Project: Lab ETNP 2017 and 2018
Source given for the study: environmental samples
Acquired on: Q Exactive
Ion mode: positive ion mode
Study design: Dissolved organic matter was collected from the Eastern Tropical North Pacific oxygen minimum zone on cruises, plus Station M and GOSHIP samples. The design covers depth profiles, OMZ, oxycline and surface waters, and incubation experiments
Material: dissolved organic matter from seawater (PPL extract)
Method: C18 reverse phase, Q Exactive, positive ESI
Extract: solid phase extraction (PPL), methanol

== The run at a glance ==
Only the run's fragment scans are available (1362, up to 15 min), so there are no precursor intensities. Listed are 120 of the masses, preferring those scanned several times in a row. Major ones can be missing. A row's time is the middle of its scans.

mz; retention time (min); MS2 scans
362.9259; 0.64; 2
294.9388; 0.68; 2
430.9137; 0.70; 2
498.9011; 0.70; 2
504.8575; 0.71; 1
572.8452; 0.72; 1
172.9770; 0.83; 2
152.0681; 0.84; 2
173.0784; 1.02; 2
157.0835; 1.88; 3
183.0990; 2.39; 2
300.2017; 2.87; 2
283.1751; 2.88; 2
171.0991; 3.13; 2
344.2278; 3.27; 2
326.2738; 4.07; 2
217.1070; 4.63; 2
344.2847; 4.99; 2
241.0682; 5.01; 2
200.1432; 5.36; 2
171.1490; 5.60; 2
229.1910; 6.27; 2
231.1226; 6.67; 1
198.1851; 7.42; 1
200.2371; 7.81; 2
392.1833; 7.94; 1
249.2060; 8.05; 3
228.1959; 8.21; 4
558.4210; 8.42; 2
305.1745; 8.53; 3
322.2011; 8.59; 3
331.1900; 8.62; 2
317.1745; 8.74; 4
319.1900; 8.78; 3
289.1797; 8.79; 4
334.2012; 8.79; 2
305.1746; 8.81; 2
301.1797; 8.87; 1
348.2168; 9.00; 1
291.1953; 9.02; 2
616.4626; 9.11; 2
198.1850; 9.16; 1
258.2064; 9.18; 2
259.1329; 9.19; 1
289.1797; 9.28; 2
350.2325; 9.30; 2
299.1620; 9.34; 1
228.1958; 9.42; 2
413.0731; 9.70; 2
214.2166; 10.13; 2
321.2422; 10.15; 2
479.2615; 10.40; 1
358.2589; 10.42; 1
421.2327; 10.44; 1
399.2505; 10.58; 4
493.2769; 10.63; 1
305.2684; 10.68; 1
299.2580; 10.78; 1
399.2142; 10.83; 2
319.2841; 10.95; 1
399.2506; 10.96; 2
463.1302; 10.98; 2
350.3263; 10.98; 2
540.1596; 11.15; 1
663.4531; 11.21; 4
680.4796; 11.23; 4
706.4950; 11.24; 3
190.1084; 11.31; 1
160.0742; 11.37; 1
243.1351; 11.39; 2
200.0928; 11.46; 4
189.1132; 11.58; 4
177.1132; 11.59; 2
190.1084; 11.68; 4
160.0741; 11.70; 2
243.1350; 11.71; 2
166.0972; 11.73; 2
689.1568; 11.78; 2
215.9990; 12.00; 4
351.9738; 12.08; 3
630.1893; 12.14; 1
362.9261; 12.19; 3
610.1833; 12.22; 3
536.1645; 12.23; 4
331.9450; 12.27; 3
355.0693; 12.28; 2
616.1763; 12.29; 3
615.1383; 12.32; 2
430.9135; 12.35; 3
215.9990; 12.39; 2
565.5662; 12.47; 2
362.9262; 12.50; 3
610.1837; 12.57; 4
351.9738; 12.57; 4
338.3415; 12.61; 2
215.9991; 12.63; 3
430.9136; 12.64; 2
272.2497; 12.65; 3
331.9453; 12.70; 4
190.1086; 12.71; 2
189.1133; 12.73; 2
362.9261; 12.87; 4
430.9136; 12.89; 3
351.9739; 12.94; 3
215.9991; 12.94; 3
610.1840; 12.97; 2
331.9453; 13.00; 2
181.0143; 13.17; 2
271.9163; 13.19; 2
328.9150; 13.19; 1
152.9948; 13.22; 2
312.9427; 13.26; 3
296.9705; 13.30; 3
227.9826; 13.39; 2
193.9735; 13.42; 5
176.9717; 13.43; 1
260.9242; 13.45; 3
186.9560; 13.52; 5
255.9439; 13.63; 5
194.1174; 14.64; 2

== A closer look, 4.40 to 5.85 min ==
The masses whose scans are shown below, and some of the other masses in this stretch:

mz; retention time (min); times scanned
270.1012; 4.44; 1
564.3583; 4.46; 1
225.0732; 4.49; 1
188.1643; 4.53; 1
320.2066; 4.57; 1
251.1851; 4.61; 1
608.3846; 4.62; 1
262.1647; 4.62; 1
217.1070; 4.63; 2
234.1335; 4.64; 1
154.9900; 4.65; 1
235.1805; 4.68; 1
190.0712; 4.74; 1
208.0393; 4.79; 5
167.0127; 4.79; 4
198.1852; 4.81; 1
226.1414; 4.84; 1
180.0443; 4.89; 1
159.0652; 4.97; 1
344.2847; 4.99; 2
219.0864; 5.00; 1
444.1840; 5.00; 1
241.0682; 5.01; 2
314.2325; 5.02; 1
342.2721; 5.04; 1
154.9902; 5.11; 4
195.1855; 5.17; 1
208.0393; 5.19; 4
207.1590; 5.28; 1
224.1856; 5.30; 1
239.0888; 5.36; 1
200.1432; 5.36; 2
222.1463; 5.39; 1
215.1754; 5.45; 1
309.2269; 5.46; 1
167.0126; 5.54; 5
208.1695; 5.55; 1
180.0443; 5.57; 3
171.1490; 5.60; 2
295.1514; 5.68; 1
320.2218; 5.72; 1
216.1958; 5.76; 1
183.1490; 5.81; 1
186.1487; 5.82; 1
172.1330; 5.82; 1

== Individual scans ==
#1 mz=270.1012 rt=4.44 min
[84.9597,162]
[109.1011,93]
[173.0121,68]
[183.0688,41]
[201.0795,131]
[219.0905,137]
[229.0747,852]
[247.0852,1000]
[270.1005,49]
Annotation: Likely metal adduct ion. (p = 0.69)

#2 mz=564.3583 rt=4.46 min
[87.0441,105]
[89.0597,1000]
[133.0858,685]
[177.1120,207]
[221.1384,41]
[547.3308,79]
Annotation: Assigned ions: 177.1120 C8H17O4+, 133.0858 C6H13O3+, 89.0597 C4H9O2+, 87.0441 C4H7O2+. dodecaethylene glycol, C24H50O13, [M+NH4]+, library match (level 2). SMILES OCCOCCOCCOCCOCCOCCOCCOCCOCCOCCOCCOCCO Isomers are not excluded. Belongs to Organic oxygen compounds > Organooxygen compounds.

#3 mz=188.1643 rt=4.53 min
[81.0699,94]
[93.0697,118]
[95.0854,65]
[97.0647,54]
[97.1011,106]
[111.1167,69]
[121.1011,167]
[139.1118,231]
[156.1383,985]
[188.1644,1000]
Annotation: Fragment formulas: 156.1383 C9H18NO+, 139.1118 C9H15O+, 121.1011 C9H13+, 97.1011 C7H13+, 93.0697 C7H9+, 81.0699 C6H9+. Composition C10H22NO2+; not identified further. (p = 1.00)

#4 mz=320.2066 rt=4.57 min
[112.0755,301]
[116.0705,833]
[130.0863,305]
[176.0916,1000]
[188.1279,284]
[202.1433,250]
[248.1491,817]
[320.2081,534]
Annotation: Peaks explained: 248.1491 C11H22NO5+, 188.1279 C9H18NO3+, 176.0916 C7H14NO4+, 130.0863 C6H12NO2+, 116.0705 C5H10NO2+, 112.0755 C6H10NO+. Composition C15H30NO6+; not identified further. (p = 0.93)

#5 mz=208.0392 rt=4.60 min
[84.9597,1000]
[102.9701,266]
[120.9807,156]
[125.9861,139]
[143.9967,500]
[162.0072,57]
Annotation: Reads as calcium adduct ion (CaC7H10N3O2+). (p = 0.80)

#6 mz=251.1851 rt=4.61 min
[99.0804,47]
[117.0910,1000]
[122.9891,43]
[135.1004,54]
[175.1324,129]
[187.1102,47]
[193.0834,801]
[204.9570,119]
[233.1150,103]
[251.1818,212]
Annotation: C12H27O5+; most likely C12H26O5 as [M+H]+. No structure assigned. (p = 0.93). Class: Organooxygen compounds. This scan alone may not settle the call.
Chance of each structure for C12H26O5 [M+H]+: CC(O)COCC(C)OC(C)COCC(C)O: 0.26; Tetrapropylene glycol, CC(O)COC(C)COC(C)COC(C)CO: 0.16; CC(O)COC(C)COCC(C)OCC(C)O: 0.15; 1-[2-[2-(2-hydroxypropoxy)propoxy]propoxy]propan-2-ol, CC(O)COCC(C)OCC(C)OCC(C)O: 0.08; 3-[3-[3-(3-hydroxypropoxy)propoxy]propoxy]propan-1-ol, OCCCOCCCOCCCOCCCO: 0.08; something else: 0.27

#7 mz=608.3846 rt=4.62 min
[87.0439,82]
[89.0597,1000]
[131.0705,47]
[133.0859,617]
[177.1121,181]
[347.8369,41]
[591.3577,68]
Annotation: Assigned product ions: 591.3577 C26H55O14+, 177.1121 C8H17O4+, 133.0859 C6H13O3+, 131.0705 C6H11O3+, 89.0597 C4H9O2+, 87.0439 C4H7O2+. C26H54O14, seen as [M+NH4]+; assigned to HO-PEG13-OH, OCCOCCOCCOCCOCCOCCOCCOCCOCCOCCOCCOCCOCCO. (p = 0.96). Class: Organooxygen compounds.
Chance of each structure for C26H54O14 [M+NH4]+: HO-PEG13-OH, OCCOCCOCCOCCOCCOCCOCCOCCOCCOCCOCCOCCOCCO: 0.96; something else: 0.04

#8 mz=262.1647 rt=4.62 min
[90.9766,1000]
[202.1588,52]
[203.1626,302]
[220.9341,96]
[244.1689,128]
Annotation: Ion formula probably C12H24NO5+. Another ion of the same compound would help confirm this. Much of the strong signal is not assigned to this ion.

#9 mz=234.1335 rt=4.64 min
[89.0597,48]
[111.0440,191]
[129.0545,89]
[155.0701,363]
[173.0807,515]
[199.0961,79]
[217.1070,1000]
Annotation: Composition C10H20NO5+; not identified further. (p = 1.00)

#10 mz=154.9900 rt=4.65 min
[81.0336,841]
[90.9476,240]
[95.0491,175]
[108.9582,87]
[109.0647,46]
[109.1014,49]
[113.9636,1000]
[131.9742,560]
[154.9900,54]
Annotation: Reads as iron adduct ion (FeC4H7N2O+). (p = 0.92)

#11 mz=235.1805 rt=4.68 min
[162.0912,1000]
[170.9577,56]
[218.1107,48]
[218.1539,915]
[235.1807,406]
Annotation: Assigned ions: 218.1539 C14H20NO+, 162.0912 C10H12NO+. C14H23N2O+; most likely C14H22N2O as [M+H]+. No structure assigned. (p = 0.72)

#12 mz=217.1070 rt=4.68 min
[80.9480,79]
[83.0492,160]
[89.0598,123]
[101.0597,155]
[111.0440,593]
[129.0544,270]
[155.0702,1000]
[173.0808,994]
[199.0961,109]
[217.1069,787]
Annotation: Peaks explained: 173.0808 C8H13O4+, 155.0702 C8H11O3+, 129.0544 C6H9O3+, 111.0440 C6H7O2+. Composition C10H17O5+; not identified further. (p = 0.99)

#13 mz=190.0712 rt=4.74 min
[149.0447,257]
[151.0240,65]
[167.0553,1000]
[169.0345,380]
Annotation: Likely siloxane background ion. (p = 0.95)

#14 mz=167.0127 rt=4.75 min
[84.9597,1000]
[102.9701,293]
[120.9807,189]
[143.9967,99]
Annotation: Likely inorganic or metal-containing ion. (p = 0.80)

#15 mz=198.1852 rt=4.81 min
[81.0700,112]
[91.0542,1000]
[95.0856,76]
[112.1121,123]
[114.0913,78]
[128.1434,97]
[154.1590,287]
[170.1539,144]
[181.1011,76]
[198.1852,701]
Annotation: Fragments: 170.1539 C10H20NO+, 154.1590 C10H20N+, 91.0542 C7H7+. C12H24NO+; most likely C12H23NO as [M+H]+. No structure assigned. (p = 0.79)

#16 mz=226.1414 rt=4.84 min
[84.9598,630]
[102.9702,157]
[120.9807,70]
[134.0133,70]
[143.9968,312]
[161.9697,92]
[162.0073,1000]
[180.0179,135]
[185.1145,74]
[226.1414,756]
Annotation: Ion formula probably C10H21NNaO3+. Another ion of the same compound would help confirm this. Much of the strong signal is not assigned to this ion.

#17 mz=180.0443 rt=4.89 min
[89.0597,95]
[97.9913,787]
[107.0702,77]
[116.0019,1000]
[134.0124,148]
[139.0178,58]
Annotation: Reads as calcium adduct ion (CaC6H10N3O+). (p = 0.90)

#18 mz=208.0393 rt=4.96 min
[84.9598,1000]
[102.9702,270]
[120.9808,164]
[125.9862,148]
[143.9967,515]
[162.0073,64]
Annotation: Reads as calcium adduct ion (CaC7H10N3O2+). (p = 0.80)

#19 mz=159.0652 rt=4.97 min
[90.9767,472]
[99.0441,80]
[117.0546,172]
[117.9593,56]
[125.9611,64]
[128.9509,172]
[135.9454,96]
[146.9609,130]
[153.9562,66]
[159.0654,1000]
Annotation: Precursor loses C2H2O to 117.0546, C2H4O2 to 99.0441. Ion formula probably C7H11O4+. May be an in-source fragment.

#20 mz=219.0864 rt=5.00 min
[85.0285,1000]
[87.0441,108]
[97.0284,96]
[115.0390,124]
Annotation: Assigned ions: 115.0390 C5H7O3+, 87.0441 C4H7O2+, 85.0285 C4H5O2+. Composition C9H15O6+; not identified further. (p = 0.99)

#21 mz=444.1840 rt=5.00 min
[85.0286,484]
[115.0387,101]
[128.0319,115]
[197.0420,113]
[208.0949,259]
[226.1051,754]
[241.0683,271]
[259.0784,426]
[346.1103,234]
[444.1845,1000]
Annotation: Fragments: 259.0784 C9H16NaO7+, 241.0683 C9H14NaO6+, 226.1051 C9H17NNaO4+, 85.0286 C4H5O2+. C18H31NNaO10+; most likely C18H31NO10 as [M+Na]+. No structure assigned. (p = 0.77)

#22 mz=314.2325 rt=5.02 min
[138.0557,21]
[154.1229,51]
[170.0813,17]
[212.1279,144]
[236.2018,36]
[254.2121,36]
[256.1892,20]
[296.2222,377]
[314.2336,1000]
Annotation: Fragment formulas: 296.2222 C17H30NO3+, 236.2018 C15H26NO+, 212.1279 C11H18NO3+, 154.1229 C9H16NO+. Composition C17H32NO4+; not identified further. (p = 0.99)

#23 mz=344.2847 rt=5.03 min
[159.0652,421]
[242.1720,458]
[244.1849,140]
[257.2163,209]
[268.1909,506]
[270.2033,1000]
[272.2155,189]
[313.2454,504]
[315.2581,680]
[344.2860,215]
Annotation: Unknown.

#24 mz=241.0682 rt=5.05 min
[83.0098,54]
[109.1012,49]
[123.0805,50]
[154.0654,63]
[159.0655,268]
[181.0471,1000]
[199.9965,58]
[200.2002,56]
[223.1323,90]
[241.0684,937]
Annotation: Precursor loses C2H4O2 to 181.0471. Peaks explained: 181.0471 C7H10NaO4+, 159.0655 C7H11O4+, 83.0098 C2H4NaO2+. [M+Na]+ of C9H14O6, probably triacetin, CC(=O)OCC(COC(C)=O)OC(C)=O. (p = 0.87). Class: Glycerolipids.
Chance of each structure for C9H14O6 [M+Na]+: triacetin, CC(=O)OCC(COC(C)=O)OC(C)=O: 0.87; something else: 0.13

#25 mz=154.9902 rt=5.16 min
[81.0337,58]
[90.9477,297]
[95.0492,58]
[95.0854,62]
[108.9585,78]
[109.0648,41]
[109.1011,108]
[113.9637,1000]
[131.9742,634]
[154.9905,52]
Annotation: Reads as iron adduct ion (FeC4H7N2O+). (p = 0.92)

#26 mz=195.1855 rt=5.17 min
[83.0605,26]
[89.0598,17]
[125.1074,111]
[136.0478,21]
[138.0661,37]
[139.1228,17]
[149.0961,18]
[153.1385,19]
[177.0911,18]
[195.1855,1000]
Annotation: Fragments: 153.1385 C9H17N2+, 125.1074 C7H13N2+, 83.0605 C4H7N2+. Composition C12H23N2+; not identified further. (p = 0.98) Class: Azoles.

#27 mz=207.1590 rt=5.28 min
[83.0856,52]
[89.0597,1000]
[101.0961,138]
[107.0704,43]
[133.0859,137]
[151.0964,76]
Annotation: Assigned ions: 151.0964 C6H15O4+, 133.0859 C6H13O3+, 101.0961 C6H13O+, 89.0597 C4H9O2+. Composition C10H23O4+; not identified further. (p = 1.00)

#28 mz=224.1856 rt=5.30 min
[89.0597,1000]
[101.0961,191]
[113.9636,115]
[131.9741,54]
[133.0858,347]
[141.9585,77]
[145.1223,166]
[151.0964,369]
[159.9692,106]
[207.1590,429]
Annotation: Fragments: 207.1590 C10H23O4+, 151.0964 C6H15O4+, 145.1223 C8H17O2+, 101.0961 C6H13O+, 89.0597 C4H9O2+. C10H22O4, seen as [M+NH4]+; assigned to Triethylene glycol monobutyl ether, CCCCOCCOCCOCCO. (p = 0.99). Class: Organooxygen compounds.
Chance of each structure for C10H22O4 [M+NH4]+: Triethylene glycol monobutyl ether, CCCCOCCOCCOCCO: 0.99; something else: 0.01

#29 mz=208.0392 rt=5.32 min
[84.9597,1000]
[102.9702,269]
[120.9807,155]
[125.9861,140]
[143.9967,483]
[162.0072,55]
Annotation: Reads as calcium adduct ion (CaC7H10N3O2+). (p = 0.80)

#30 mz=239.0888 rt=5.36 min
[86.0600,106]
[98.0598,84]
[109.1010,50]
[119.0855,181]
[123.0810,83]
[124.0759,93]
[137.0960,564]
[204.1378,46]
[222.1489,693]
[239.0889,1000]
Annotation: Composition C10H16NaO5+; not identified further. Another ion of the same compound would help confirm this.

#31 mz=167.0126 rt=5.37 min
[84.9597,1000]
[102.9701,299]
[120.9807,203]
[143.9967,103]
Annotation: Likely inorganic or metal-containing ion. (p = 0.80)

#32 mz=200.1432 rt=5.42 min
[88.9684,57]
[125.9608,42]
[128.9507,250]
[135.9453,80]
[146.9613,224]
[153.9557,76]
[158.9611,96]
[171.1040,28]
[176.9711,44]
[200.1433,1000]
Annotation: Likely inorganic or metal-containing ion. (p = 0.80)

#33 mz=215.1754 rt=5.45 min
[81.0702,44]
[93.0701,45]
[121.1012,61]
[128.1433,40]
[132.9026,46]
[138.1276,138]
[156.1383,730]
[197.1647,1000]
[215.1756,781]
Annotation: Fragment formulas: 197.1647 C11H21N2O+, 156.1383 C9H18NO+, 138.1276 C9H16N+, 121.1012 C9H13+, 93.0701 C7H9+, 81.0702 C6H9+. C11H23N2O2+; most likely C11H22N2O2 as [M+H]+. No structure assigned. (p = 0.71)

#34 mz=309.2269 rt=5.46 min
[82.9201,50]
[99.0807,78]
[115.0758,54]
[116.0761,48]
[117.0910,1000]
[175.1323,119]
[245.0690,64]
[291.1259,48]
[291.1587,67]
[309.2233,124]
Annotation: Fragments: 175.1323 C9H19O3+, 117.0910 C6H13O2+, 99.0807 C6H11O+. C15H33O6+; most likely C15H32O6 as [M+H]+. No structure assigned. (p = 0.97).
Chance of each structure for C15H32O6 [M+H]+: PPG (5), CC(O)COC(C)COC(C)COC(C)COC(C)CO: 0.20; OCCCOCCCOCCCOCCCOCCCO: 0.10; CC(O)COCC(C)OC(C)COCC(C)OC(C)CO: 0.08; CC(O)COC(C)COCC(C)OCC(C)OCC(C)O: 0.05; CC(O)COCC(C)OCC(C)OCC(C)OCC(C)O (in silico): 0.03; something else: 0.54

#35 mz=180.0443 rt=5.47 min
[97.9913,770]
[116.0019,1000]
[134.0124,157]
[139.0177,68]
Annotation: Reads as calcium adduct ion (CaC6H10N3O+). (p = 0.90)

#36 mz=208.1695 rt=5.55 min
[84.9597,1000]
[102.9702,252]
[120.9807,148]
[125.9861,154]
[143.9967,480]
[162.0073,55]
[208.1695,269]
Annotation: Ion formula probably C13H22NO+. Another ion of the same compound would help confirm this. Much of the strong signal is not assigned to this ion.

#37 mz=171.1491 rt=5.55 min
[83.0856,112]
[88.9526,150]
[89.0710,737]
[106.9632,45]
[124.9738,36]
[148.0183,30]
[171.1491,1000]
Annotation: Assigned ions: 89.0710 C3H9N2O+, 83.0856 C6H11+. C9H19N2O+; most likely C9H18N2O as [M+H]+. No structure assigned. (p = 0.93).
Chance of each structure for C9H18N2O [M+H]+: 2-amino-N-cyclohexylpropanamide, CC(N)C(=O)NC1CCCCC1: 0.08; 2-(methylamino)-N-(1-methylcyclopentyl)acetamide, CNCC(=O)NC1(C)CCCC1: 0.04; 1-Cyclohexyl-3-ethylurea, CCNC(=O)NC1CCCCC1: 0.04; something else: 0.84

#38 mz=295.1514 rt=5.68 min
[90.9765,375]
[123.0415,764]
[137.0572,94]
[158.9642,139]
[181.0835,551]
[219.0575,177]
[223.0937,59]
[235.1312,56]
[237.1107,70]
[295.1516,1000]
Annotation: C14H24NaO5+; most likely C14H24O5 as [M+Na]+. No structure assigned. This scan alone may not settle the call. (p = 0.77)

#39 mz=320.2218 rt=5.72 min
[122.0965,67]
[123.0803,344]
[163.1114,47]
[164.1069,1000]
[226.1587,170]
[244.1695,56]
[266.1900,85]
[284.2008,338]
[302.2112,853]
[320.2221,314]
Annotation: Peaks explained: 302.2112 C19H28NO2+, 284.2008 C19H26NO+, 266.1900 C19H24N+, 226.1587 C16H20N+, 164.1069 C10H14NO+, 123.0803 C8H11O+. Composition C19H30NO3+; not identified further. (p = 1.00)

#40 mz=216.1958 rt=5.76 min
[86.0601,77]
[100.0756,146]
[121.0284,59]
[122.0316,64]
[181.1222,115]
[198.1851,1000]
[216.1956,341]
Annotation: Fragment formulas: 198.1851 C12H24NO+, 100.0756 C5H10NO+, 86.0601 C4H8NO+. C12H26NO2+; most likely C12H25NO2 as [M+H]+. No structure assigned. (p = 0.94)

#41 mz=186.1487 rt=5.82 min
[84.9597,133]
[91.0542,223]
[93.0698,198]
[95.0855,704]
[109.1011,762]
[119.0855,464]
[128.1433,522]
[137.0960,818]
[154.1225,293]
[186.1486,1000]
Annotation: Fragments: 137.0960 C9H13O+, 109.1011 C8H13+, 95.0855 C7H11+. Composition C10H20NO2+; not identified further. (p = 1.00)

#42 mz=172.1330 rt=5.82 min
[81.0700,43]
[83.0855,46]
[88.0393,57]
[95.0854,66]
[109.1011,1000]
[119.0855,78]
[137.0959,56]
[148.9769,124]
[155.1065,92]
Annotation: Peaks explained: 155.1065 C9H15O2+, 137.0959 C9H13O+, 119.0855 C9H11+, 109.1011 C8H13+, 95.0854 C7H11+, 83.0855 C6H11+. C9H18NO2+; most likely C9H14O2 as [M+NH4]+. No structure assigned. (p = 0.82)

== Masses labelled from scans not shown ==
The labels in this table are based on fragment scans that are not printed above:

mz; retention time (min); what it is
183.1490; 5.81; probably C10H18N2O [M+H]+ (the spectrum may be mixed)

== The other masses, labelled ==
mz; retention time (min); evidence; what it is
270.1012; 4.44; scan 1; probably a metal adduct ion
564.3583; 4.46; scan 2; putatively dodecaethylene glycol, C24H50O13 [M+NH4]+, usually a lab contaminant
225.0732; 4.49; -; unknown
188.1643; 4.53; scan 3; C10H22NO2+
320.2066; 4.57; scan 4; C15H30NO6+
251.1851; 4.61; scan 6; probably C12H26O5 [M+H]+
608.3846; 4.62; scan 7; HO-PEG13-OH, C26H54O14 [M+NH4]+, usually a lab contaminant
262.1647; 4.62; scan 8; tentatively C12H24NO5+ (the spectrum may be mixed)
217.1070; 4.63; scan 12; C10H17O5+
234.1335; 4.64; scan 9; C10H20NO5+
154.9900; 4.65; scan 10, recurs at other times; probably an iron adduct ion (perhaps background, or a peak's tail)
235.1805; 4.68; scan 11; probably C14H22N2O [M+H]+
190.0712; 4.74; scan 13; probably a siloxane background ion
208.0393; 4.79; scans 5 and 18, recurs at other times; probably a calcium adduct ion (perhaps background, or a peak's tail)
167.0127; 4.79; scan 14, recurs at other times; probably an inorganic or metal-containing ion (perhaps background, or a peak's tail)
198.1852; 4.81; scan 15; probably C12H23NO [M+H]+
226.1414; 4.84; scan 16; tentatively C10H21NNaO3+ (the spectrum may be mixed)
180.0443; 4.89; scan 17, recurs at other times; probably a calcium adduct ion (perhaps background, or a peak's tail)
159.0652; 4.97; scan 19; tentatively C7H11O4+
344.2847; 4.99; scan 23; unknown
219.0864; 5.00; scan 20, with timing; probably [M+H]+ of the molecule that gives 241.0682 (likely triacetin)
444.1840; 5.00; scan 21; probably C18H31NO10 [M+Na]+
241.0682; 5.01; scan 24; likely triacetin, C9H14O6 [M+Na]+
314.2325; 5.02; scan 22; C17H32NO4+
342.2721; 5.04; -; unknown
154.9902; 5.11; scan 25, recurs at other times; probably an iron adduct ion (perhaps background, or a peak's tail)
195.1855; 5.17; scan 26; C12H23N2+
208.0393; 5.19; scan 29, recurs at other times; probably a calcium adduct ion (perhaps background, or a peak's tail)
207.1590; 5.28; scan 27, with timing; probably [M+H]+ of the molecule that gives 224.1856 (Triethylene glycol monobutyl ether), usually a lab contaminant
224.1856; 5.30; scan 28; Triethylene glycol monobutyl ether, C10H22O4 [M+NH4]+, usually a lab contaminant
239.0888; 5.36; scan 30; probably C10H16NaO5+
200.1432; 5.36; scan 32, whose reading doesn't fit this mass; unknown
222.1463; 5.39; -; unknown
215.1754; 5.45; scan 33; probably C11H22N2O2 [M+H]+
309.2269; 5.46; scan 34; probably C15H32O6 [M+H]+
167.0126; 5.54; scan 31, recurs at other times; probably an inorganic or metal-containing ion (perhaps background, or a peak's tail)
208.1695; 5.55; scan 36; tentatively C13H22NO+ (the spectrum may be mixed)
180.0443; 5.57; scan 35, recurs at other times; probably a calcium adduct ion (perhaps background, or a peak's tail)
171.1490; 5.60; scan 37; probably C9H18N2O [M+H]+
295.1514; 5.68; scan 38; probably C14H24O5 [M+Na]+
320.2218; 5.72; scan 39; C19H30NO3+
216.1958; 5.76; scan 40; probably C12H25NO2 [M+H]+
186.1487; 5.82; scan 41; C10H20NO2+
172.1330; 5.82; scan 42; probably C9H14O2 [M+NH4]+

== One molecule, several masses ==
- At 5.01 min, 2 masses probably come from one molecule, likely triacetin (C9H14O6): 241.0682 [M+Na]+ and 219.0864 [M+H]+.
- At 5.30 min, 2 masses probably come from one molecule, Triethylene glycol monobutyl ether (C10H22O4), usually a lab contaminant: 224.1856 [M+NH4]+ and 207.1590 [M+H]+.